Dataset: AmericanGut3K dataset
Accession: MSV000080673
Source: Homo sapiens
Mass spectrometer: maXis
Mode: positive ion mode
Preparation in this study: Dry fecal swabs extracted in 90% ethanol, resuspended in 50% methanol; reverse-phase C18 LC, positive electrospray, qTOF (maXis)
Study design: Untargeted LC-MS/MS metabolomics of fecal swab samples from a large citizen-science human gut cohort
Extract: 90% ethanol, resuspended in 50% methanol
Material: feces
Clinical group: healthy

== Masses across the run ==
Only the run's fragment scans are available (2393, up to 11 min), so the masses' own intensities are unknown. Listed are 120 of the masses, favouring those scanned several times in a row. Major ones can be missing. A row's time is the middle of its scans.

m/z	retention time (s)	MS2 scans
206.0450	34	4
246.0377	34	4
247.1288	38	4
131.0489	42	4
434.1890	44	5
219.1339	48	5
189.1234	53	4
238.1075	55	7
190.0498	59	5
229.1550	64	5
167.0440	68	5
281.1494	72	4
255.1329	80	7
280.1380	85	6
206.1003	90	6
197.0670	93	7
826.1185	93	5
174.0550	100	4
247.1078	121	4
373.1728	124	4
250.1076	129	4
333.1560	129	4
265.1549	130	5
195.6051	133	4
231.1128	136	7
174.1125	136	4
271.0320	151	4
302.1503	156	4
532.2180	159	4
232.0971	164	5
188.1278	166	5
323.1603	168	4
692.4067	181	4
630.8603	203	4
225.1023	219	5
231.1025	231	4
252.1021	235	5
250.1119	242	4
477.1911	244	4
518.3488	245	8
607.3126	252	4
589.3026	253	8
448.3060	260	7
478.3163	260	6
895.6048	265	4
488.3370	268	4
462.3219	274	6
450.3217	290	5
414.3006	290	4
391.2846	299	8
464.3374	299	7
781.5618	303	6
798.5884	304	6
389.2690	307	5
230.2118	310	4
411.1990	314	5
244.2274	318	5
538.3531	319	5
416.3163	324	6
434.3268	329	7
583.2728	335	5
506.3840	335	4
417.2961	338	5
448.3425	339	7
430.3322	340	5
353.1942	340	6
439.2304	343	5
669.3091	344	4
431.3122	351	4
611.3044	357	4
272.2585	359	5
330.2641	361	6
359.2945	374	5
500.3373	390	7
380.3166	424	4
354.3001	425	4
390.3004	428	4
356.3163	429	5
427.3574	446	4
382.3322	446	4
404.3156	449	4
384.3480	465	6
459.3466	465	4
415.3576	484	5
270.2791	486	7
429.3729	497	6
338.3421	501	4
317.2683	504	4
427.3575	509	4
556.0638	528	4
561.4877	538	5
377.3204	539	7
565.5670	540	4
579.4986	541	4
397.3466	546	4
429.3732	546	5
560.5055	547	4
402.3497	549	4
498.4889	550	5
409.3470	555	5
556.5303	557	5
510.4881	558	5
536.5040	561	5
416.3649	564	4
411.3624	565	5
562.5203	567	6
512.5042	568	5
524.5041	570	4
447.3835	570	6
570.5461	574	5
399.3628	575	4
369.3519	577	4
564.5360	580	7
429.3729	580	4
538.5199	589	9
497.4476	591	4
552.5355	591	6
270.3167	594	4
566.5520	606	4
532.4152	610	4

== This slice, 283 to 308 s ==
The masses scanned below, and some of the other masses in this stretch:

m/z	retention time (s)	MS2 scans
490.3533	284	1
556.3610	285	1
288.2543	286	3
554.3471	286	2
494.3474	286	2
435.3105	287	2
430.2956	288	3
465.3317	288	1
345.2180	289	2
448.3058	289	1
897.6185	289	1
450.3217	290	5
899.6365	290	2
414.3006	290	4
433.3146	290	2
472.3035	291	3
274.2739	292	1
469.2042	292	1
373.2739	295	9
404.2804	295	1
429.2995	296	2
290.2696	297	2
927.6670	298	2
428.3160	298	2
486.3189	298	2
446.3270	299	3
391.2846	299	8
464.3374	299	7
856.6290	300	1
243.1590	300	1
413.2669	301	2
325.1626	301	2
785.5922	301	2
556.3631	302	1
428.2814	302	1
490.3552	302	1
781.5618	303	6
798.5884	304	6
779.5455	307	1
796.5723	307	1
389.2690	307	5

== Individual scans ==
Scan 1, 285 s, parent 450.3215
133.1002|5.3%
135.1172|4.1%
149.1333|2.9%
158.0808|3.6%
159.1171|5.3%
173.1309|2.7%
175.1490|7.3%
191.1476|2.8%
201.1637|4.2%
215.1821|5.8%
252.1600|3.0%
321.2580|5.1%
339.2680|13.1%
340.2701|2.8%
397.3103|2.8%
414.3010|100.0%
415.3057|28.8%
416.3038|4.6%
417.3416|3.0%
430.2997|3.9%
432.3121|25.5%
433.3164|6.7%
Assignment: Ion formula C26H44NO5+; adduct and structure open.

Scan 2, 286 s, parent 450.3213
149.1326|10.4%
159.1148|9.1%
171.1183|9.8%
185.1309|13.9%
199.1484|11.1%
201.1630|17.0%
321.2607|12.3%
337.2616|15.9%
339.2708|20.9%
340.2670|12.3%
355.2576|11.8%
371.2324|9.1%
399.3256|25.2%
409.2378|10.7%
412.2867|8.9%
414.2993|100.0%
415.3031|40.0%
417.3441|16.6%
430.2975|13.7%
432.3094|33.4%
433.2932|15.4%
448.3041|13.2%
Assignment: Ion formula C26H44NO5+; adduct and structure open. Estimated probability 1.00. Class: Steroids and steroid derivatives. Possibly formed in the source.
Annotated peaks: 149.1326 = C11H17+ | 199.1484 = C15H19+ | 201.1630 = C15H21+ | 337.2616 = C20H35NO3+• | 414.2993 = C26H40NO3+ loss of 2 H2O | 432.3094 = C26H42NO4+ loss of H2O | 433.2932 = C26H41O5+ loss of NH3

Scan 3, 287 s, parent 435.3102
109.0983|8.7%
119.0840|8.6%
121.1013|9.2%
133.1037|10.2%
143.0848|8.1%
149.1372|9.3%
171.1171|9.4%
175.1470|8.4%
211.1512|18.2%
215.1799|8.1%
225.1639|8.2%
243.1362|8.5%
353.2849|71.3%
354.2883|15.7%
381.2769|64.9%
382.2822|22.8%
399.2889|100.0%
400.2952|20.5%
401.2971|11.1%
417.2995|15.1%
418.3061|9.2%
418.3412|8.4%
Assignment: Ion formula C26H43O5+; adduct and structure open. Estimated probability 0.98. Class: Steroids and steroid derivatives.
Annotated peaks: 121.1013 = C9H13+ | 143.0848 = C11H11+ | 171.1171 = C13H15+ | 175.1470 = C13H19+ | 215.1799 = C16H23+ | 225.1639 = C17H21+ | 381.2769 = C26H37O2+ loss of 3 H2O | 399.2889 = C26H39O3+ loss of 2 H2O | 417.2995 = C26H41O4+ loss of H2O

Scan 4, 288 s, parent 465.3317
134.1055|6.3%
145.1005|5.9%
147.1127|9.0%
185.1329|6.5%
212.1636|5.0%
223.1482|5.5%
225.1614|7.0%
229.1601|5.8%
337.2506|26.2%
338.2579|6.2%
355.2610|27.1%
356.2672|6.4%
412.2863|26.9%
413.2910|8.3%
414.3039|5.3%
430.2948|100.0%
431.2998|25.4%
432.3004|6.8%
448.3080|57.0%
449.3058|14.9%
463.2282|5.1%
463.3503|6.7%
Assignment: Ion C26H45N2O5+, likely [M+NH4]+ of C26H41NO5; structure open.

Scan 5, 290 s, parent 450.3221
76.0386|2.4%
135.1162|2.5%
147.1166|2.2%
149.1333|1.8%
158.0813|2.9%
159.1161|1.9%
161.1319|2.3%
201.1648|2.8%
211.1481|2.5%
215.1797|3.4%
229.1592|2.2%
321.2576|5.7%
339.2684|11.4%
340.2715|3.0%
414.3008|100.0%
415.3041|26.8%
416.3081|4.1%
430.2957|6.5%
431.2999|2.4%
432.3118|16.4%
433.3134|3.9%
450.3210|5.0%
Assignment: C26H43NO5, seen as [M+H]+. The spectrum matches Glycoursodeoxycholic acid, C12(C)CCC3C(C(O)CC4CC(O)CCC43C)C1CCC2C(C)CCC(=O)NCC(=O)O (MSI level 2). The isomer Glycohyodeoxycholic acid (CC(CCC(=O)NCC(=O)O)C1CCC2C3CC(O)C4CC(O)CCC4(C)C3CCC12C) fits about as well. Compound class: Steroids and steroid derivatives.
Annotated peaks: 135.1162 = C10H15+ | 147.1166 = C11H15+ | 158.0813 = C7H12NO3+ | 161.1319 = C12H17+ | 211.1481 = C16H19+ | 215.1797 = C16H23+ | 229.1592 = C16H21O+ | 321.2576 = C24H33+ | 339.2684 = C24H35O+ | 414.3008 = C26H40NO3+ loss of 2 H2O | 450.3210 = C26H44NO5+ (precursor)

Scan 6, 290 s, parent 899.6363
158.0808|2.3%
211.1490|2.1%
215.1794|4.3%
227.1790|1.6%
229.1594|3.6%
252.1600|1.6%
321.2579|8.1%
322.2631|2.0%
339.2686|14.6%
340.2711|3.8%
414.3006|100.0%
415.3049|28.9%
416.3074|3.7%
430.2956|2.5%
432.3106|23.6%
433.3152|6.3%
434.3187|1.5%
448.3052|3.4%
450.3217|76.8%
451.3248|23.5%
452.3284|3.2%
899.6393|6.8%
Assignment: Elutes with scan 5, and the two masses fit one molecule, C26H43NO5, as [M+H]+ there and [2M+H]+ here. So this ion is probably C52H87N2O10+.
Annotated peaks: 215.1794 = C16H23+ | 321.2579 = C24H33+ | 339.2686 = C24H35O+ | 414.3006 = C26H40NO3+ | 432.3106 = C26H42NO4+ | 450.3217 = C26H44NO5+ | 899.6393 = C52H87N2O10+ (precursor)

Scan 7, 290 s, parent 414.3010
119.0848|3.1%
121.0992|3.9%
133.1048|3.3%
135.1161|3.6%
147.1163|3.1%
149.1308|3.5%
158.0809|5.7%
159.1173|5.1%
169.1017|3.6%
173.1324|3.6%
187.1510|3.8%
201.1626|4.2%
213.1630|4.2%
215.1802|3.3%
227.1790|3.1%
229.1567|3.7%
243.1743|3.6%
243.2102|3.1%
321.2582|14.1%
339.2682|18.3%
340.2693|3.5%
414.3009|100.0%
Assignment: Ion formula C26H40NO3+; adduct and structure open. Estimated probability 1.00. Class: Steroids and steroid derivatives. Possibly formed in the source.
Annotated peaks: 119.0848 = C9H11+ | 135.1161 = C10H15+ | 147.1163 = C11H15+ | 158.0809 = C7H12NO3+ | 159.1173 = C12H15+ | 169.1017 = C13H13+ | 173.1324 = C13H17+ | 201.1626 = C15H21+ | 213.1630 = C16H21+ | 227.1790 = C17H23+ | 243.1743 = C17H23O+ | 243.2102 = C18H27+ | 339.2682 = C24H35O+ loss of C2H5NO2 | 414.3009 = C26H40NO3+ (precursor)

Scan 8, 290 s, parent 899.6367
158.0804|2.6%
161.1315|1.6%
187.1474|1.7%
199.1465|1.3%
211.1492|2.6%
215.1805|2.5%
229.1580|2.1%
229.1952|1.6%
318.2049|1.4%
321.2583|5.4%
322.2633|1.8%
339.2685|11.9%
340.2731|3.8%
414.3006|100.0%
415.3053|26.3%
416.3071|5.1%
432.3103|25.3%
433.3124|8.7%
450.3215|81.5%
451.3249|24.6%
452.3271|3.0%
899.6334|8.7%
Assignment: Elutes with scan 5, and together they fit one molecule, C26H43NO5, as [M+H]+ there and [2M+H]+ here. That would make the ion C52H87N2O10+.
Annotated peaks: 339.2685 = C24H35O+ | 414.3006 = C26H40NO3+ | 432.3103 = C26H42NO4+ | 450.3215 = C26H44NO5+ | 899.6334 = C52H87N2O10+ (precursor)

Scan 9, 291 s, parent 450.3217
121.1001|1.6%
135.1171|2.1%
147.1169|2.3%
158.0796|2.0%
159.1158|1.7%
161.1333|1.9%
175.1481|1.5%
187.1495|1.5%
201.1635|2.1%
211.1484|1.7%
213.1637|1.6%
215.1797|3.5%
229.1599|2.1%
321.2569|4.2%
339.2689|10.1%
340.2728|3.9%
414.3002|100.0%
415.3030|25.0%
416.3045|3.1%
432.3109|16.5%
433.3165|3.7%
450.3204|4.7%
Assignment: Putatively Glycoursodeoxycholic acid (C26H43NO5, [M+H]+): CC(CCC(=O)NCC(=O)O)C1CCC2C3C(O)CC4CC(O)CCC4(C)C3CCC12C Could also be Glycohyodeoxycholic acid (CC(CCC(=O)NCC(=O)O)C1CCC2C3CC(O)C4CC(O)CCC4(C)C3CCC12C). Compound class: Lipids and lipid-like molecules > Steroids and steroid derivatives.
Annotated peaks: 121.1001 = C9H13+ | 135.1171 = C10H15+ | 147.1169 = C11H15+ | 175.1481 = C13H19+ | 201.1635 = C15H21+ | 211.1484 = C16H19+ | 213.1637 = C16H21+ | 215.1797 = C16H23+ | 321.2569 = C24H33+ | 414.3002 = C26H40NO3+ loss of 2 H2O | 432.3109 = C26H42NO4+ loss of H2O | 450.3204 = C26H44NO5+ (precursor)

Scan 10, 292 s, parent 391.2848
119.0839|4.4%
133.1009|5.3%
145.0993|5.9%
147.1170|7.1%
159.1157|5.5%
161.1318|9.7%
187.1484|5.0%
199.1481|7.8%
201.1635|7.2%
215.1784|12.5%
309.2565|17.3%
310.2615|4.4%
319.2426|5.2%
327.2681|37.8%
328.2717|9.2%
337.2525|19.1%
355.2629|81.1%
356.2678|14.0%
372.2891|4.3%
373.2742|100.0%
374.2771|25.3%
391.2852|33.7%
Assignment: Formula C24H38O4, ion [M+H]+. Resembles 12-Ketolithocholic acid (CC(CCC(=O)O)C1CCC2C3CCC4CC(O)CCC4(C)C3CC(=O)C12C) but not peak for peak; possibly an isomer. Belongs to Lipids and lipid-like molecules / Steroids and steroid derivatives.
Annotated peaks: 133.1009 = C10H13+ | 147.1170 = C11H15+ | 159.1157 = C12H15+ | 161.1318 = C12H17+ | 187.1484 = C14H19+ | 199.1481 = C15H19+ | 201.1635 = C15H21+ | 215.1784 = C16H23+ | 309.2565 = C23H33+ | 327.2681 = C23H35O+ loss of CH2O2 + H2O | 337.2525 = C24H33O+ loss of 3 H2O | 355.2629 = C24H35O2+ loss of 2 H2O | 373.2742 = C24H37O3+ loss of H2O | 391.2852 = C24H39O4+ (precursor)

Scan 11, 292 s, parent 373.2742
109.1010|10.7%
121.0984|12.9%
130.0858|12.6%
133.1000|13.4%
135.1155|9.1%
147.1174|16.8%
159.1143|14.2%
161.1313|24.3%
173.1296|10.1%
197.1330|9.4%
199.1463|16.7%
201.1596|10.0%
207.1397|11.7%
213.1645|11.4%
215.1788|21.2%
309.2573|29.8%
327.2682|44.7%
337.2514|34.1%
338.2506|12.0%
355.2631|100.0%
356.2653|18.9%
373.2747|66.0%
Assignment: Elutes with scan 10, and together they fit one molecule, C24H38O4, as [M+H]+ there and [M+H-H2O]+ here. That would make the ion C24H37O3+.
Annotated peaks: 109.1010 = C8H13+ | 133.1000 = C10H13+ | 147.1174 = C11H15+ | 161.1313 = C12H17+ | 197.1330 = C15H17+ | 215.1788 = C16H23+ | 309.2573 = C23H33+ loss of CH2O2 + H2O | 327.2682 = C23H35O+ loss of CH2O2 | 337.2514 = C24H33O+ loss of 2 H2O | 355.2631 = C24H35O2+ loss of H2O | 373.2747 = C24H37O3+ (precursor)

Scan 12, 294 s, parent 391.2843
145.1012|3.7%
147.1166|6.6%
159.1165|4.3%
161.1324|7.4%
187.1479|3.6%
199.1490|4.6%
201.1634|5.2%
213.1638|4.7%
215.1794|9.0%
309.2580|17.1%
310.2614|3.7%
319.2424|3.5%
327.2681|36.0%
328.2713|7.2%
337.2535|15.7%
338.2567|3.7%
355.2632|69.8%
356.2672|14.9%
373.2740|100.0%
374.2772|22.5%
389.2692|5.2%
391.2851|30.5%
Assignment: Ion formula C24H39O4+; adduct and structure open. Estimated probability 1.00. Class: Steroids and steroid derivatives.
Annotated peaks: 147.1166 = C11H15+ | 159.1165 = C12H15+ | 161.1324 = C12H17+ | 201.1634 = C15H21+ | 213.1638 = C16H21+ | 215.1794 = C16H23+ | 309.2580 = C23H33+ | 327.2681 = C23H35O+ loss of CH2O2 + H2O | 355.2632 = C24H35O2+ loss of 2 H2O | 373.2740 = C24H37O3+ loss of H2O | 391.2851 = C24H39O4+ (precursor)

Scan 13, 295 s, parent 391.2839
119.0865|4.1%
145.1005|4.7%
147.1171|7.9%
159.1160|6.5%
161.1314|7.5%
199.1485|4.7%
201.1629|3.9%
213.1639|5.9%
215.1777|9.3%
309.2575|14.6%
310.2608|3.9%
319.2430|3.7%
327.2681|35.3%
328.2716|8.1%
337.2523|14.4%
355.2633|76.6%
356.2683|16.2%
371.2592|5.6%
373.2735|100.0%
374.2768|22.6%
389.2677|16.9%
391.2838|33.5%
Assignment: Ion formula C24H39O4+; adduct and structure open. Estimated probability 1.00. Class: Steroids and steroid derivatives.
Annotated peaks: 145.1005 = C11H13+ | 147.1171 = C11H15+ | 159.1160 = C12H15+ | 161.1314 = C12H17+ | 199.1485 = C15H19+ | 213.1639 = C16H21+ | 309.2575 = C23H33+ | 327.2681 = C23H35O+ loss of CH2O2 + H2O | 337.2523 = C24H33O+ loss of 3 H2O | 355.2633 = C24H35O2+ loss of 2 H2O | 373.2735 = C24H37O3+ loss of H2O | 391.2838 = C24H39O4+ (precursor)

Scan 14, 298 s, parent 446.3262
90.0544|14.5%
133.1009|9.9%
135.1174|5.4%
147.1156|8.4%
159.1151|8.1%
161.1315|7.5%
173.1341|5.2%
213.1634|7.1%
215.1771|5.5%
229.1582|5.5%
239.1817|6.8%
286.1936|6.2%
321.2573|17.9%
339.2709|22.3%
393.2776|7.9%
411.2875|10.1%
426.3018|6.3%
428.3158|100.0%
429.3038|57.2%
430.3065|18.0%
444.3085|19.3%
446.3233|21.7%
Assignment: Ion formula C27H44NO4+; adduct and structure open. Estimated probability 1.00. Class: Steroids and steroid derivatives.
Annotated peaks: 90.0544 = C3H8NO2+ | 133.1009 = C10H13+ | 135.1174 = C10H15+ | 147.1156 = C11H15+ | 161.1315 = C12H17+ | 213.1634 = C16H21+ | 229.1582 = C16H21O+ | 321.2573 = C24H33+ | 393.2776 = C27H37O2+ loss of 2 H2O + NH3 | 411.2875 = C27H39O3+ loss of H2O + NH3 | 428.3158 = C27H42NO3+ loss of H2O | 446.3233 = C27H44NO4+ (precursor)

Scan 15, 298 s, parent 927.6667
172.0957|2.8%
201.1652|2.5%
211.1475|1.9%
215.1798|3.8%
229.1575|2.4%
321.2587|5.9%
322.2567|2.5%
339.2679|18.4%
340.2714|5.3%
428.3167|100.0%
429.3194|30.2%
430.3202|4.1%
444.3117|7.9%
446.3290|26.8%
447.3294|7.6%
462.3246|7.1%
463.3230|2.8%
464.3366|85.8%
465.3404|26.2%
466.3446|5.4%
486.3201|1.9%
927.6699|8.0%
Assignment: Ion formula C54H91N2O10+; adduct and structure open. Estimated probability 0.99. Class: Steroids and steroid derivatives.
Annotated peaks: 339.2679 = C24H35O+ | 428.3167 = C30H40N2+• | 446.3290 = C30H42N2O+• | 464.3366 = C27H46NO5+ | 927.6699 = C54H91N2O10+ (precursor)

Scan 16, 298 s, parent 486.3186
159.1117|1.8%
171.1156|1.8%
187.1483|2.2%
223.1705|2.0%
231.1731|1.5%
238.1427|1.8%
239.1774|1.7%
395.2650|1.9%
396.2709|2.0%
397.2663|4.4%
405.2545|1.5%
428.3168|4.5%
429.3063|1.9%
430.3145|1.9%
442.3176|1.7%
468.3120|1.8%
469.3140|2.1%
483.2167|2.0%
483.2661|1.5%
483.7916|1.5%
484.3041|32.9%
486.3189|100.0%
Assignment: Ion formula C27H45NNaO5+; adduct and structure open.

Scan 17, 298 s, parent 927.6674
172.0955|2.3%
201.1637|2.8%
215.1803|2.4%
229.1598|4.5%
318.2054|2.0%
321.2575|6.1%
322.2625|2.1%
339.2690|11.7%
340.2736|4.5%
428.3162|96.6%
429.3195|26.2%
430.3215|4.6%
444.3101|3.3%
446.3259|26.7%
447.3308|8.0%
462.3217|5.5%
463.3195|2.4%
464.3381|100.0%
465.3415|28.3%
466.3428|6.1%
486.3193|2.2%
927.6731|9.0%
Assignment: Ion formula C54H91N2O10+; adduct and structure open. Estimated probability 0.99. Class: Steroids and steroid derivatives.
Annotated peaks: 321.2575 = C24H33+ | 428.3162 = C27H42NO3+ | 446.3259 = C27H44NO4+ | 462.3217 = C27H44NO5+ | 464.3381 = C30H44N2O2+• | 927.6731 = C54H91N2O10+ (precursor)

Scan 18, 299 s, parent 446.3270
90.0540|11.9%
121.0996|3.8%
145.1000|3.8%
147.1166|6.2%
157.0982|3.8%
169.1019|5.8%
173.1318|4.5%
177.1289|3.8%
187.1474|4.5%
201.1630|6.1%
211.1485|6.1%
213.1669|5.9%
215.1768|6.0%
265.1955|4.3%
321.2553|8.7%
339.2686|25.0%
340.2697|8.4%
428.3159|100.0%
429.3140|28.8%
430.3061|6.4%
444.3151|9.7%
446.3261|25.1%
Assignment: Ion formula C27H44NO4+; adduct and structure open. Estimated probability 1.00. Class: Steroids and steroid derivatives.
Annotated peaks: 90.0540 = C3H8NO2+ | 147.1166 = C11H15+ | 173.1318 = C13H17+ | 187.1474 = C14H19+ | 201.1630 = C15H21+ | 211.1485 = C16H19+ | 339.2686 = C24H35O+ | 428.3159 = C27H42NO3+ loss of H2O | 446.3261 = C27H44NO4+ (precursor)

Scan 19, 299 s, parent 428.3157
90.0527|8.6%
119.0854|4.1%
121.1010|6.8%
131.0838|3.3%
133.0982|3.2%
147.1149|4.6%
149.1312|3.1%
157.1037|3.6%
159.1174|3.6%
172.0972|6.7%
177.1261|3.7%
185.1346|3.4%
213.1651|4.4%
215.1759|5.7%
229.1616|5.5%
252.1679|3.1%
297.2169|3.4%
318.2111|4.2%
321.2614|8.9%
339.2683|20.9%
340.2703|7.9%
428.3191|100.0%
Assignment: Fragments with one fitting formula: 121.1010 C9H13+, 119.0854 C9H11+. Formula: undetermined. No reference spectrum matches.

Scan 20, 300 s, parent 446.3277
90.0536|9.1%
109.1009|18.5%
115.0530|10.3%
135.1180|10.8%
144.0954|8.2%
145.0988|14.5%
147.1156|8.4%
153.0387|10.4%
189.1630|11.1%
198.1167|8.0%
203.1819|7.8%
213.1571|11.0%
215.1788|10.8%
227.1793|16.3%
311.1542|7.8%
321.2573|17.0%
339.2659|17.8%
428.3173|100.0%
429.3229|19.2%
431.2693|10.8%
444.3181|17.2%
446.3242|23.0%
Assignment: Ion formula C27H44NO4+; adduct and structure open.

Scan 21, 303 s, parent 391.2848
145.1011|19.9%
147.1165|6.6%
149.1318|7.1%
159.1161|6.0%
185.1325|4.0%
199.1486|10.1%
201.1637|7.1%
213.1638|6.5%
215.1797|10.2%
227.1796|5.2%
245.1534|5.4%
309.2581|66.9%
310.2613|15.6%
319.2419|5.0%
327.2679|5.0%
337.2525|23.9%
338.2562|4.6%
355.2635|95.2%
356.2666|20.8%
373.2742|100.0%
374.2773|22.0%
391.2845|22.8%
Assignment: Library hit: 12-Ketolithocholic acid; C24H38O4; [M+H]+; C(C)(CCC(=O)O)C1CCC2C3CCC4CC(O)CCC4(C)C3CC(=O)C12C. Class: Lipids and lipid-like molecules / Steroids and steroid derivatives.
Annotated peaks: 145.1011 = C11H13+ | 149.1318 = C11H17+ | 199.1486 = C15H19+ | 201.1637 = C15H21+ | 213.1638 = C16H21+ | 215.1797 = C16H23+ | 227.1796 = C17H23+ | 245.1534 = C16H21O2+ | 309.2581 = C23H33+ | 319.2419 = C24H31+ | 327.2679 = C23H35O+ loss of CH2O2 + H2O | 337.2525 = C24H33O+ loss of 3 H2O | 355.2635 = C24H35O2+ loss of 2 H2O | 373.2742 = C24H37O3+ loss of H2O | 391.2845 = C24H39O4+ (precursor)

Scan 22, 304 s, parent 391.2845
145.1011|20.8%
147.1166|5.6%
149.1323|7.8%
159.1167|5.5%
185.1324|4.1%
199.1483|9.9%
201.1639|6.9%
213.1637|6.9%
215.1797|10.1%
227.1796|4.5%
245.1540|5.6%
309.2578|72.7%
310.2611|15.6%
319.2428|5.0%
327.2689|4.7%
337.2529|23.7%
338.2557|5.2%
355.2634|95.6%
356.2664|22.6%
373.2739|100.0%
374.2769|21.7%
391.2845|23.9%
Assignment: C24H38O4, seen as [M+H]+. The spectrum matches 12-Ketolithocholic acid, CC(CCC(=O)O)C1CCC2C3CCC4CC(O)CCC4(C)C3CC(=O)C12C (MSI level 2). Stereochemistry is not determined. Class: Lipids and lipid-like molecules > Steroids and steroid derivatives.
Annotated peaks: 145.1011 = C11H13+ | 149.1323 = C11H17+ | 199.1483 = C15H19+ | 201.1639 = C15H21+ | 213.1637 = C16H21+ | 215.1797 = C16H23+ | 227.1796 = C17H23+ | 245.1540 = C16H21O2+ | 309.2578 = C23H33+ | 337.2529 = C24H33O+ loss of 3 H2O | 355.2634 = C24H35O2+ loss of 2 H2O | 373.2739 = C24H37O3+ loss of H2O | 391.2845 = C24H39O4+ (precursor)

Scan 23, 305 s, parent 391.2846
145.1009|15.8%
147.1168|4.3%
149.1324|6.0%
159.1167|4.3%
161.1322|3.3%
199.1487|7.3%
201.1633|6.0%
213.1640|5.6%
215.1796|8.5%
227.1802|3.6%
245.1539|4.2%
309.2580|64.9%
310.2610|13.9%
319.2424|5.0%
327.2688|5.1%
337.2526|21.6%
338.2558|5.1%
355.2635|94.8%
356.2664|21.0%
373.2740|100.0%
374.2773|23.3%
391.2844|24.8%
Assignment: Neutral formula C24H38O4 ([M+H]+); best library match 12-Ketolithocholic acid, SMILES CC(CCC(=O)O)C1CCC2C3CCC4CC(O)CCC4(C)C3CC(=O)C12C. Class: Steroids and steroid derivatives.
Annotated peaks: 145.1009 = C11H13+ | 149.1324 = C11H17+ | 161.1322 = C12H17+ | 199.1487 = C15H19+ | 201.1633 = C15H21+ | 213.1640 = C16H21+ | 215.1796 = C16H23+ | 245.1539 = C16H21O2+ | 309.2580 = C23H33+ | 319.2424 = C24H31+ | 337.2526 = C24H33O+ loss of 3 H2O | 355.2635 = C24H35O2+ loss of 2 H2O | 373.2740 = C24H37O3+ loss of H2O | 391.2844 = C24H39O4+ (precursor)

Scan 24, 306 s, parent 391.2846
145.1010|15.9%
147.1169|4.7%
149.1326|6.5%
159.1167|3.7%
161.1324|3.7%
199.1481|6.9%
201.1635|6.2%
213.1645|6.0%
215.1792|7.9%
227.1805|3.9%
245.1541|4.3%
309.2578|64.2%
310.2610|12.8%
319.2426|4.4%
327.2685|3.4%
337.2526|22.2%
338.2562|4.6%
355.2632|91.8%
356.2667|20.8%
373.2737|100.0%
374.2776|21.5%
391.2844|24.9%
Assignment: Level 2: 12-Ketolithocholic acid | C24H38O4 | [M+H]+ | CC(CCC(=O)O)C1CCC2C3CCC4CC(O)CCC4(C)C3CC(=O)C12C. Class: Lipids and lipid-like molecules / Steroids and steroid derivatives.
Annotated peaks: 145.1010 = C11H13+ | 149.1326 = C11H17+ | 161.1324 = C12H17+ | 199.1481 = C15H19+ | 201.1635 = C15H21+ | 215.1792 = C16H23+ | 309.2578 = C23H33+ | 327.2685 = C23H35O+ loss of CH2O2 + H2O | 337.2526 = C24H33O+ loss of 3 H2O | 355.2632 = C24H35O2+ loss of 2 H2O | 373.2737 = C24H37O3+ loss of H2O | 391.2844 = C24H39O4+ (precursor)

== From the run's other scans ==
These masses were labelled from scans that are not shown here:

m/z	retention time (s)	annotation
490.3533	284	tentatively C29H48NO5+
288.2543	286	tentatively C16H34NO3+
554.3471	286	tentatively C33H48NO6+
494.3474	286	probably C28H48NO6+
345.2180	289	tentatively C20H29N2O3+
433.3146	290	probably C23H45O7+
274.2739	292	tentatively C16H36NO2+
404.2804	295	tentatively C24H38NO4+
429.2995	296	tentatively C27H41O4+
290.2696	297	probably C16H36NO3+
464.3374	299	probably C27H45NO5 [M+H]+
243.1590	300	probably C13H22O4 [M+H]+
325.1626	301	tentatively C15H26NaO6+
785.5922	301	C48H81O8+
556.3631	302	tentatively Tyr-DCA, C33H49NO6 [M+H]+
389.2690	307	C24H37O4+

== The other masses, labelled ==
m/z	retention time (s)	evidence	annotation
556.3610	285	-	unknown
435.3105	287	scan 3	C26H43O5+
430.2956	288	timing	probably [M+H-H2O]+ of the molecule that gives 465.3317 (C26H41NO5)
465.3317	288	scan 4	probably C26H41NO5 [M+NH4]+
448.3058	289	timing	probably [M+H]+ of the molecule that gives 465.3317 (C26H41NO5)
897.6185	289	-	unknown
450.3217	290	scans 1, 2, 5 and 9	putatively Glycoursodeoxycholic acid or an isomer, C26H43NO5 [M+H]+
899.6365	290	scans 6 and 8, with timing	probably [2M+H]+ of the molecule that gives 450.3217 (putatively Glycoursodeoxycholic acid or an isomer)
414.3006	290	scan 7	C26H40NO3+
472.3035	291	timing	probably [M+Na]+ of the molecule that gives 450.3217 (putatively Glycoursodeoxycholic acid or an isomer)
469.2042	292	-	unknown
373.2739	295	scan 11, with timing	probably [M+H-H2O]+ of the molecule that gives 391.2846 (putatively 12-Ketolithocholic acid)
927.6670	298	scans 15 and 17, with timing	probably [2M+H]+ of the molecule that gives 464.3374 (C27H45NO5)
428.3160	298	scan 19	unknown
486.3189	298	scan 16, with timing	probably [M+Na]+ of the molecule that gives 464.3374 (C27H45NO5)
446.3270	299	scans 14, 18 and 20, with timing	probably [M+H-H2O]+ of the molecule that gives 464.3374 (C27H45NO5)
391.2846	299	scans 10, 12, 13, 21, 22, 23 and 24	putatively 12-Ketolithocholic acid, C24H38O4 [M+H]+
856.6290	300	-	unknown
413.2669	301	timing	probably [M+Na]+ of the molecule that gives 391.2846 (putatively 12-Ketolithocholic acid)
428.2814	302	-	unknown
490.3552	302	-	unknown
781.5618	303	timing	probably [2M+H]+ of the molecule that gives 391.2846 (putatively 12-Ketolithocholic acid)
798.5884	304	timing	probably [2M+NH4]+ of the molecule that gives 391.2846 (putatively 12-Ketolithocholic acid)
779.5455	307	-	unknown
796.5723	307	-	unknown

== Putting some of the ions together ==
- At 288 s, 3 masses probably come from one molecule, C26H41NO5: 465.3317 [M+NH4]+, 448.3058 [M+H]+ and 430.2956 [M+H-H2O]+.
- At 290 s, 3 masses probably come from one molecule, putatively Glycoursodeoxycholic acid or an isomer (C26H43NO5): 450.3217 [M+H]+, 472.3035 [M+Na]+ and 899.6365 [2M+H]+.
- At 299 s, 5 masses probably come from one molecule, putatively 12-Ketolithocholic acid (C24H38O4): 391.2846 [M+H]+, 413.2669 [M+Na]+, 373.2739 [M+H-H2O]+, 781.5618 [2M+H]+ and 798.5884 [2M+NH4]+.
- At 299 s, 4 masses probably come from one molecule, C27H45NO5: 464.3374 [M+H]+, 486.3189 [M+Na]+, 446.3270 [M+H-H2O]+ and 927.6670 [2M+H]+.